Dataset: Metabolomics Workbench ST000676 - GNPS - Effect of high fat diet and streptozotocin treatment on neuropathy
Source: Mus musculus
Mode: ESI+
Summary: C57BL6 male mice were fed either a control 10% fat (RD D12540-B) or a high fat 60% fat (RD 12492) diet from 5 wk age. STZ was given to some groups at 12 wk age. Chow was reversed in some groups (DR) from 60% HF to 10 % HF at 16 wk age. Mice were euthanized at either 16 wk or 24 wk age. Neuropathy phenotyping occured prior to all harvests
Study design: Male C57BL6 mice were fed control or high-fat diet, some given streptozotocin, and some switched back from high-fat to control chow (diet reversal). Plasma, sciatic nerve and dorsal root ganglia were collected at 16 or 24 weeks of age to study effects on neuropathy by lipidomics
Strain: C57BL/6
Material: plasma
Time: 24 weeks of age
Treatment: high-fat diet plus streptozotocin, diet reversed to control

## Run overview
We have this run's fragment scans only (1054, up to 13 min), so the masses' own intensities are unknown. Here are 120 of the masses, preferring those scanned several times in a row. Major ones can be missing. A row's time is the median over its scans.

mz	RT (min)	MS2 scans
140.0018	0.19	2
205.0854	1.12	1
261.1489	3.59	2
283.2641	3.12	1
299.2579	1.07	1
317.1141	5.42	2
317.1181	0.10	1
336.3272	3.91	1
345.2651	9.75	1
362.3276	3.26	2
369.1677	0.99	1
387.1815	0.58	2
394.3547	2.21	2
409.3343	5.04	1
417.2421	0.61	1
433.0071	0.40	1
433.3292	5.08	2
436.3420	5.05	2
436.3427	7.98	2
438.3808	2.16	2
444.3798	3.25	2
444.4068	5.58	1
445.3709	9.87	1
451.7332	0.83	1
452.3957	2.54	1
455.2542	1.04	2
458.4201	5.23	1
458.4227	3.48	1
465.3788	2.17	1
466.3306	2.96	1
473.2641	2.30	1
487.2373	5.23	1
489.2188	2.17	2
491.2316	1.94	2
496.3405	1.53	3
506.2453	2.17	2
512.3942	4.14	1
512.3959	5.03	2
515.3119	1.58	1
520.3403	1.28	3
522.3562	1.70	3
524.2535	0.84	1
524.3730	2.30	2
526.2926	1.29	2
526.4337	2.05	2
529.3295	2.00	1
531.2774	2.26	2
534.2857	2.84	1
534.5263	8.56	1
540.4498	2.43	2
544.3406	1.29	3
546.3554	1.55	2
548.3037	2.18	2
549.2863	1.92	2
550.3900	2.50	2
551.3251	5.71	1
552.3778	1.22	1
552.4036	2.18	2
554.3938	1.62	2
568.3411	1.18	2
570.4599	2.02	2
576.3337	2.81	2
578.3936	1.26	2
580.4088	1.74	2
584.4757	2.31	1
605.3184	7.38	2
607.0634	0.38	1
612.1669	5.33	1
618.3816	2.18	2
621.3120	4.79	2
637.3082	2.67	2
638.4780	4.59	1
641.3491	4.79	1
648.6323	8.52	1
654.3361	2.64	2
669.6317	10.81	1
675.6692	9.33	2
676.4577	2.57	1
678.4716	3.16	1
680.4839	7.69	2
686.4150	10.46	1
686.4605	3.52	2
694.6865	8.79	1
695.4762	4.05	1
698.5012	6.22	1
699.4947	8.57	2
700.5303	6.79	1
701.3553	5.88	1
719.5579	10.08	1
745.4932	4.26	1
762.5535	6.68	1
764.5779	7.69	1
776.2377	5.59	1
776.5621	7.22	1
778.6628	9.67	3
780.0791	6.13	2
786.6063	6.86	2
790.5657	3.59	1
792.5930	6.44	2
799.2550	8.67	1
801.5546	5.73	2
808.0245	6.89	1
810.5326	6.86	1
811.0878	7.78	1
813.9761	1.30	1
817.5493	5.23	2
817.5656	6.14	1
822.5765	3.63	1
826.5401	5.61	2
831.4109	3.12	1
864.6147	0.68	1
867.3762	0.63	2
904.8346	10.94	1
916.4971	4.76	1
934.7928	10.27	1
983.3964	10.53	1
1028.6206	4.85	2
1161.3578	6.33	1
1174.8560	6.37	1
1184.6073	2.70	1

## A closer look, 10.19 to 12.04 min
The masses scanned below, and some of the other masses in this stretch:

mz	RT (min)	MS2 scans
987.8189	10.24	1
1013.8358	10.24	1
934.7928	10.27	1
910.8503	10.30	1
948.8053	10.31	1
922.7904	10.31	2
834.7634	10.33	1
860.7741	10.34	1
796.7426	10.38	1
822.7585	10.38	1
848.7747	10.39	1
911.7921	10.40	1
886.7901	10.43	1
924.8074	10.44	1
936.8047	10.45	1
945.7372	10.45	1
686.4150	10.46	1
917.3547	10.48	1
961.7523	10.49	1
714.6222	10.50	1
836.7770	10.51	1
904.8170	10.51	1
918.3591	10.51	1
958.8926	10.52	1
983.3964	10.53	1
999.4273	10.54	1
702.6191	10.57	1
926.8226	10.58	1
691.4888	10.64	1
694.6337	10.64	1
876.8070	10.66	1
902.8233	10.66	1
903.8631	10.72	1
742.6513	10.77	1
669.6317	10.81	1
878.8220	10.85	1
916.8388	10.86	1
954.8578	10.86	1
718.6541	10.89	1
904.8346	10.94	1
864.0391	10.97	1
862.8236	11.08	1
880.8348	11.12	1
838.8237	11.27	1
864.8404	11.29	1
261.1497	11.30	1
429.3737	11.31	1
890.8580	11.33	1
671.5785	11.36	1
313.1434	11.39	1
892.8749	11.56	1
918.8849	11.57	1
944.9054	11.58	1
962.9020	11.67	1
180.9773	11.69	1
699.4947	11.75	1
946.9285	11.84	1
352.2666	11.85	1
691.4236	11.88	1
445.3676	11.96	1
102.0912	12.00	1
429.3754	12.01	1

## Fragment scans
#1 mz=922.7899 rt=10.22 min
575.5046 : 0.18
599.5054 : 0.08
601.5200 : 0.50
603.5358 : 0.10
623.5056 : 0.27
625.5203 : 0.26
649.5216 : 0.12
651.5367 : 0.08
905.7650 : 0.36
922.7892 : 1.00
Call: [M+NH4]+ of TG 56:7, C59H100O6 (rule-based lipid annotation). Sum composition; the individual chains are not resolved.
Peak assignments:
575.5046: C37H67O4+
599.5054: C39H67O4+
601.5200: C39H69O4+
603.5358: C39H71O4+
623.5056: C41H67O4+
625.5203: C41H69O4+
649.5216: C43H69O4+
651.5367: C43H71O4+
905.7650: C59H101O6+ (NH3 lost)
922.7892: C59H104NO6+ (precursor)

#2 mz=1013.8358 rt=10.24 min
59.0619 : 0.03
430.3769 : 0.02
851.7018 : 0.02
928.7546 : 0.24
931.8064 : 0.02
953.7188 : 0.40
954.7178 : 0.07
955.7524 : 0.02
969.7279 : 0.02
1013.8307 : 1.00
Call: Ion formula probably C65H109N2O6+. This ion alone may not settle the call.

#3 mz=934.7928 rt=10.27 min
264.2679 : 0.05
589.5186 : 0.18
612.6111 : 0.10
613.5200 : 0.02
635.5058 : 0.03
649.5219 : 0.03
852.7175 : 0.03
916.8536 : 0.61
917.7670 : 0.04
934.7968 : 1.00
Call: [M+NH4]+ of TG 57:8, C60H100O6 (rule-based lipid annotation).
Peak assignments:
264.2679: C18H34N+
589.5186: C38H69O4+
612.6111: C42H78NO+
635.5058: C42H67O4+
649.5219: C43H69O4+
852.7175: C58H94NO3+

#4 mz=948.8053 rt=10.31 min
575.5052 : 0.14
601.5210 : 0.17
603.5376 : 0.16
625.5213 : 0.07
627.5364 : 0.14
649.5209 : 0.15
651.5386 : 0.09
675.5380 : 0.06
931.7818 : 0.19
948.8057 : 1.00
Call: The ion is C61H106NO6+. Estimated probability 1.00.
Peak assignments:
601.5210: C39H69O4+
603.5376: C39H71O4+
625.5213: C41H69O4+
627.5364: C41H71O4+
649.5209: C43H69O4+
651.5386: C43H71O4+
675.5380: C45H71O4+
931.7818: C61H103O6+ (NH3 lost)
948.8057: C61H106NO6+ (precursor)

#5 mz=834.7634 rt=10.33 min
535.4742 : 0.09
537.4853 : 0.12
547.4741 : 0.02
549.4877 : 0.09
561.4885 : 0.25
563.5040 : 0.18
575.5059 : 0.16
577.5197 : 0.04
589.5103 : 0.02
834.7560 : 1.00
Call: Ion formula probably C52H100NO6+.
Peak assignments:
535.4742: C34H63O4+
537.4853: C34H65O4+
547.4741: C35H63O4+
549.4877: C35H65O4+
561.4885: C36H65O4+
563.5040: C36H67O4+
575.5059: C37H67O4+
577.5197: C37H69O4+
834.7560: C52H100NO6+ (precursor)

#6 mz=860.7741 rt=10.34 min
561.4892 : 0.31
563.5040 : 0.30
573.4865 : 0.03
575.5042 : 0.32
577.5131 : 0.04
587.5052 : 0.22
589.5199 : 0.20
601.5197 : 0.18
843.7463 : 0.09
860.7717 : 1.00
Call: Level 3: TG 51:3 | C54H98O6 | [M+NH4]+.
Peak assignments:
561.4892: C36H65O4+
563.5040: C36H67O4+
573.4865: C37H65O4+
575.5042: C37H67O4+
577.5131: C37H69O4+
587.5052: C38H67O4+
589.5199: C38H69O4+
601.5197: C39H69O4+
843.7463: C54H99O6+ (NH3 lost)
860.7717: C54H102NO6+ (precursor)

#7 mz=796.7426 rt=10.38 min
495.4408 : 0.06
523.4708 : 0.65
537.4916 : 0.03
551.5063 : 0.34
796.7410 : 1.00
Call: Level 3: TG 46:0 | C49H94O6 | [M+NH4]+. Sum composition; the individual chains are not resolved.
Peak assignments:
495.4408: C31H59O4+
523.4708: C33H63O4+
537.4916: C34H65O4+
551.5063: C35H67O4+
796.7410: C49H98NO6+ (precursor)

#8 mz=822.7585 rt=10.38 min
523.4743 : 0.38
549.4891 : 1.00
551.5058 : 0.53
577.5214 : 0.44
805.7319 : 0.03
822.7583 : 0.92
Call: triacylglycerol; TG 48:1; C51H96O6; [M+NH4]+.
Peak assignments:
523.4743: C33H63O4+
549.4891: C35H65O4+
551.5058: C35H67O4+
577.5214: C37H69O4+
822.7583: C51H100NO6+ (precursor)

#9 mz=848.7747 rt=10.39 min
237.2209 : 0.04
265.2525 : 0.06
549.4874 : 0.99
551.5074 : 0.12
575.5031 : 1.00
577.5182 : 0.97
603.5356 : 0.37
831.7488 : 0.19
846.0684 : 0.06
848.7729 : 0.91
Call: Level 3: TG 50:2 | C53H98O6 | [M+NH4]+. Only the total of carbons and double bonds is known.
Peak assignments:
237.2209: C16H29O+
265.2525: C18H33O+
549.4874: C35H65O4+
551.5074: C35H67O4+
575.5031: C37H67O4+
577.5182: C37H69O4+
603.5356: C39H71O4+
831.7488: C53H99O6+ (NH3 lost)
848.7729: C53H102NO6+ (precursor)

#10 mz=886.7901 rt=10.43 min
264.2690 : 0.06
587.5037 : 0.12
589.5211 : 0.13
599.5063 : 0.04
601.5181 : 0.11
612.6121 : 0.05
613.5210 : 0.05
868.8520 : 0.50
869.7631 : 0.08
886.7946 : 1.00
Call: Lipid: TG 53:4 (C56H100O6, [M+NH4]+).
Peak assignments:
264.2690: C18H34N+
587.5037: C38H67O4+
589.5211: C38H69O4+
599.5063: C39H67O4+
601.5181: C39H69O4+
612.6121: C42H78NO+
613.5210: C40H69O4+
869.7631: C56H101O6+ (NH3 lost)
886.7946: C56H104NO6+ (precursor)

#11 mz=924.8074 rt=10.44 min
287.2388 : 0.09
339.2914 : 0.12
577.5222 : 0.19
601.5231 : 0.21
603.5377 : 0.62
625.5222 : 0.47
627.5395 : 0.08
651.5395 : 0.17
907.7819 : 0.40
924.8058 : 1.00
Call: The ion is C59H106NO6+. Estimated probability 1.00.
Peak assignments:
287.2388: C20H31O+
601.5231: C39H69O4+
603.5377: C39H71O4+
625.5222: C41H69O4+
627.5395: C41H71O4+
651.5395: C43H71O4+
907.7819: C59H103O6+ (NH3 lost)
924.8058: C59H106NO6+ (precursor)

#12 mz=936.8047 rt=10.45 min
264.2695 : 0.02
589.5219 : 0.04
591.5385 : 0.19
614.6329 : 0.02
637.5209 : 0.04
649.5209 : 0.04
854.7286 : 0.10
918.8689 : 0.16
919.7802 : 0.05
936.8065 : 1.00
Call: The ion is C60H106NO6+. Estimated probability 0.92. Likely class: Glycerolipids.
Peak assignments:
264.2695: C18H34N+
589.5219: C38H69O4+
591.5385: C38H71O4+
637.5209: C42H69O4+
649.5209: C43H69O4+
854.7286: C54H96NO6+ (C6H10 lost)
919.7802: C60H103O6+ (NH3 lost)
936.8065: C60H106NO6+ (precursor)

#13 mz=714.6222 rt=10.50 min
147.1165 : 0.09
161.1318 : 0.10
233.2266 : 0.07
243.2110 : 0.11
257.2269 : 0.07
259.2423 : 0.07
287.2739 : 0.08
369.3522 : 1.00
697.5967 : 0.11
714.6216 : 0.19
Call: Lipid: CE 22:6 (C49H76O2, [M+NH4]+).
Peak assignments:
147.1165: C11H15+
161.1318: C12H17+
233.2266: C17H29+
243.2110: C18H27+
257.2269: C19H29+
259.2423: C19H31+
287.2739: C21H35+
369.3522: C27H45+
697.5967: C49H77O2+ (NH3 lost)
714.6216: C49H80NO2+ (precursor)

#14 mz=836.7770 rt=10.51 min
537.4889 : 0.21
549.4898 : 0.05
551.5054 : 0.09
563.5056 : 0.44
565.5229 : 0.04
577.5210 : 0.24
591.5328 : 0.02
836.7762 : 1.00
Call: [M+NH4]+ of TG 49:1, C52H98O6 (rule-based lipid annotation).
Peak assignments:
537.4889: C34H65O4+
549.4898: C35H65O4+
551.5054: C35H67O4+
563.5056: C36H67O4+
565.5229: C36H69O4+
577.5210: C37H69O4+
836.7762: C52H102NO6+ (precursor)

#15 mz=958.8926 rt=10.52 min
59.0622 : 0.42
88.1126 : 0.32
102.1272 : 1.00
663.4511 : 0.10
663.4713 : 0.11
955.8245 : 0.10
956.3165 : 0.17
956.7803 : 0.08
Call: Ion formula probably C61H116NO6+. A better scan would help confirm this. Estimated probability 0.73.

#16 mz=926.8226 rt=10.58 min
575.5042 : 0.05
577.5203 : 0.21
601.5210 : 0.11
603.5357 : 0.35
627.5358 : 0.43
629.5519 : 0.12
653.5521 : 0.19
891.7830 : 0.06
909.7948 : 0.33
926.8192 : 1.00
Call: Level 3: TG 56:5 | C59H104O6 | [M+NH4]+.
Peak assignments:
575.5042: C37H67O4+
577.5203: C37H69O4+
601.5210: C39H69O4+
603.5357: C39H71O4+
627.5358: C41H71O4+
629.5519: C41H73O4+
653.5521: C43H73O4+
891.7830: C59H103O5+ (H2O + NH3 lost)
909.7948: C59H105O6+ (NH3 lost)
926.8192: C59H108NO6+ (precursor)

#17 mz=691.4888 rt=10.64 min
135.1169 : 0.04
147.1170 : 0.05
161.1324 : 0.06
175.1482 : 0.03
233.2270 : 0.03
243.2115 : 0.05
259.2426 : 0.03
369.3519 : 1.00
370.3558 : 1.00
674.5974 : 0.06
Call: Small ions: 161.1324 C12H17+, 147.1170 C11H15+.

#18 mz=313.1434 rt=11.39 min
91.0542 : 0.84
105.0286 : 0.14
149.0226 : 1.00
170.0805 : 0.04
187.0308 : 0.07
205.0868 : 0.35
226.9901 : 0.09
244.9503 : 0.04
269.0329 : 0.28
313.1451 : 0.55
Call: C19H21O4+; most likely C19H20O4 as [M+H]+. No structure assigned. A better scan would help confirm this. Estimated probability 0.74.
Peak assignments:
91.0542: C7H7+
149.0226: C8H5O3+
205.0868: C12H13O3+
313.1451: C19H21O4+ (precursor)
Chance of each structure for C19H20O4 [M+H]+:
Benzyl butyl phthalate, CCCCOC(=O)c1ccccc1C(=O)OCc1ccccc1 (42%)
1-O-benzyl 2-O-(2-methylpropyl) benzene-1,2-dicarboxylate, CC(C)COC(=O)c1ccccc1C(=O)OCc1ccccc1 (3%)
something else (55%)

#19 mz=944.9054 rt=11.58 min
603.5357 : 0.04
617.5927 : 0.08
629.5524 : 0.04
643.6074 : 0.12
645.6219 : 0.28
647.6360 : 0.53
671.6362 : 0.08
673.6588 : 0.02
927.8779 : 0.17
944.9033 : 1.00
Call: Ion formula probably C61H118NO5+. Estimated probability 0.89. Likely class: Glycerolipids.
Peak assignments:
603.5357: C39H71O4+
645.6219: C43H81O3+
647.6360: C43H83O3+
671.6362: C45H83O3+
927.8779: C61H115O5+ (NH3 lost)
944.9033: C61H118NO5+ (precursor)

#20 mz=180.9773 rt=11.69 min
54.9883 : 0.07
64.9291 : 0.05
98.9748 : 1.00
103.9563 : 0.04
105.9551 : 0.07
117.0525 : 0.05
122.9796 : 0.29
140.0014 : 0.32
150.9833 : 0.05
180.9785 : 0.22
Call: Reads as inorganic or metal-containing ion. Estimated probability 0.80.

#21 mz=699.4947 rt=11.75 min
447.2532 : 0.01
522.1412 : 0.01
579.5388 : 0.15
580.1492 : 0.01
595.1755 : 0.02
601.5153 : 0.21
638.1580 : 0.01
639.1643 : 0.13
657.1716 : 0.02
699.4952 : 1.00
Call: C37H73NaO8P+; most likely C37H73O8P as [M+Na]+. No structure assigned.

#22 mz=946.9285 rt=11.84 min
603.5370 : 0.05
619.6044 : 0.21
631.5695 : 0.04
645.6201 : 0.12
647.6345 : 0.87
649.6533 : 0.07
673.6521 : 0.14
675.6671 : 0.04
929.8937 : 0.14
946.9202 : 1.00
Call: Ion formula probably C61H120NO5+.
Peak assignments:
619.6044: C41H79O3+
645.6201: C43H81O3+
647.6345: C43H83O3+
649.6533: C43H85O3+
673.6521: C45H85O3+
675.6671: C45H87O3+
929.8937: C61H117O5+ (NH3 lost)
946.9202: C61H120NO5+ (precursor)

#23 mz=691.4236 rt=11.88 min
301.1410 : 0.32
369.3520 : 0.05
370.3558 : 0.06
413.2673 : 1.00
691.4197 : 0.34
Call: Ion formula probably C40H60NaO8+. A better scan would help confirm this. Estimated probability 0.81.

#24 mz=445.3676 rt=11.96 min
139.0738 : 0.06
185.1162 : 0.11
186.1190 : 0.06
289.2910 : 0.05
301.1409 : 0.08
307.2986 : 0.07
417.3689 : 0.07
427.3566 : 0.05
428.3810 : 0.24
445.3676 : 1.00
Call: Ion formula probably C29H49O3+. A better scan would help confirm this. Estimated probability 0.74.
Peak assignments:
139.0738: C8H11O2+
185.1162: C10H17O3+
289.2910: C21H37+
307.2986: C21H39O+
417.3689: C28H49O2+ (CO lost)
427.3566: C29H47O2+ (H2O lost)
445.3676: C29H49O3+ (precursor)

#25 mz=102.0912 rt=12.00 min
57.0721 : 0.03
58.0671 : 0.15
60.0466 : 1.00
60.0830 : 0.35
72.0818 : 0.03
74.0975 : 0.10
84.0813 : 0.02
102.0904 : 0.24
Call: Ion formula probably C5H12NO+. Much of the strong signal is not assigned to this ion.

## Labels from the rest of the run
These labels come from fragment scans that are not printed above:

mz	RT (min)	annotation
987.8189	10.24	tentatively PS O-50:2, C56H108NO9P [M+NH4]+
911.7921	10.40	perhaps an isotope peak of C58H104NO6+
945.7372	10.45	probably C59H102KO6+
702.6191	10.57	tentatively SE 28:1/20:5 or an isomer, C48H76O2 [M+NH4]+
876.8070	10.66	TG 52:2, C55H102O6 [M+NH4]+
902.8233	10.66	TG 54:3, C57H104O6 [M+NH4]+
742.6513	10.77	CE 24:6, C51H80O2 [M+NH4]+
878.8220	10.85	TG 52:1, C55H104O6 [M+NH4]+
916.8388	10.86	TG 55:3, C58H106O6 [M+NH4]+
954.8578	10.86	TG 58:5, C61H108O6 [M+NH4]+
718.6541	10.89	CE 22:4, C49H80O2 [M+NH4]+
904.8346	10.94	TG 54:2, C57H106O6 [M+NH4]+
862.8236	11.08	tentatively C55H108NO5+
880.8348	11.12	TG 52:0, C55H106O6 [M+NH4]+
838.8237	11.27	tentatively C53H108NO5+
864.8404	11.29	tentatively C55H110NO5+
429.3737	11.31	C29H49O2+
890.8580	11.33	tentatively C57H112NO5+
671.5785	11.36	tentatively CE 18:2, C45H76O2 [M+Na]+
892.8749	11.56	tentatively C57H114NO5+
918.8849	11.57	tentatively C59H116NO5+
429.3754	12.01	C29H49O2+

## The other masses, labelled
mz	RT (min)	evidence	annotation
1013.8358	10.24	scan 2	tentatively C65H109N2O6+
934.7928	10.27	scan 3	TG 57:8, C60H100O6 [M+NH4]+
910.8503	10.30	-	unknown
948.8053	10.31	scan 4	C61H106NO6+
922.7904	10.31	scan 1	TG 56:7, C59H100O6 [M+NH4]+
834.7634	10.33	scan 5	tentatively C52H100NO6+
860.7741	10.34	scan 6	TG 51:3, C54H98O6 [M+NH4]+
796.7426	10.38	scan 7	TG 46:0, C49H94O6 [M+NH4]+
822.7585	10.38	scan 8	TG 48:1, C51H96O6 [M+NH4]+
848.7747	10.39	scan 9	TG 50:2, C53H98O6 [M+NH4]+
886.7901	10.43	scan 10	TG 53:4, C56H100O6 [M+NH4]+
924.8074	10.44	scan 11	C59H106NO6+
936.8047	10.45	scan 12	C60H106NO6+
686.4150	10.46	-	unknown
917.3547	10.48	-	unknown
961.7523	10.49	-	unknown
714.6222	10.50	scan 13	CE 22:6, C49H76O2 [M+NH4]+
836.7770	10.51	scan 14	TG 49:1, C52H98O6 [M+NH4]+
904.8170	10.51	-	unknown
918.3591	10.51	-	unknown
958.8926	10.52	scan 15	tentatively C61H116NO6+
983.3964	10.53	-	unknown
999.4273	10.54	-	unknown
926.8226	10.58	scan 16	TG 56:5, C59H104O6 [M+NH4]+
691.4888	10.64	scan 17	unknown
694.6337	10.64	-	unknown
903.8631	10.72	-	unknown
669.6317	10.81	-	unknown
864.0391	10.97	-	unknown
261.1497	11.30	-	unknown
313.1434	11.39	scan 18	probably C19H20O4 [M+H]+
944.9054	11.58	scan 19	tentatively C61H118NO5+
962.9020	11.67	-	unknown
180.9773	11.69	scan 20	probably an inorganic or metal-containing ion
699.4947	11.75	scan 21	probably C37H73O8P [M+Na]+
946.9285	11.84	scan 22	tentatively C61H120NO5+
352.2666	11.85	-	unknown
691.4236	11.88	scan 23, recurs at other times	tentatively C40H60NaO8+ (perhaps background, or a peak's tail)
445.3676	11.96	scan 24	tentatively C29H49O3+
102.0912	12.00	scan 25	tentatively C5H12NO+ (the spectrum may be mixed)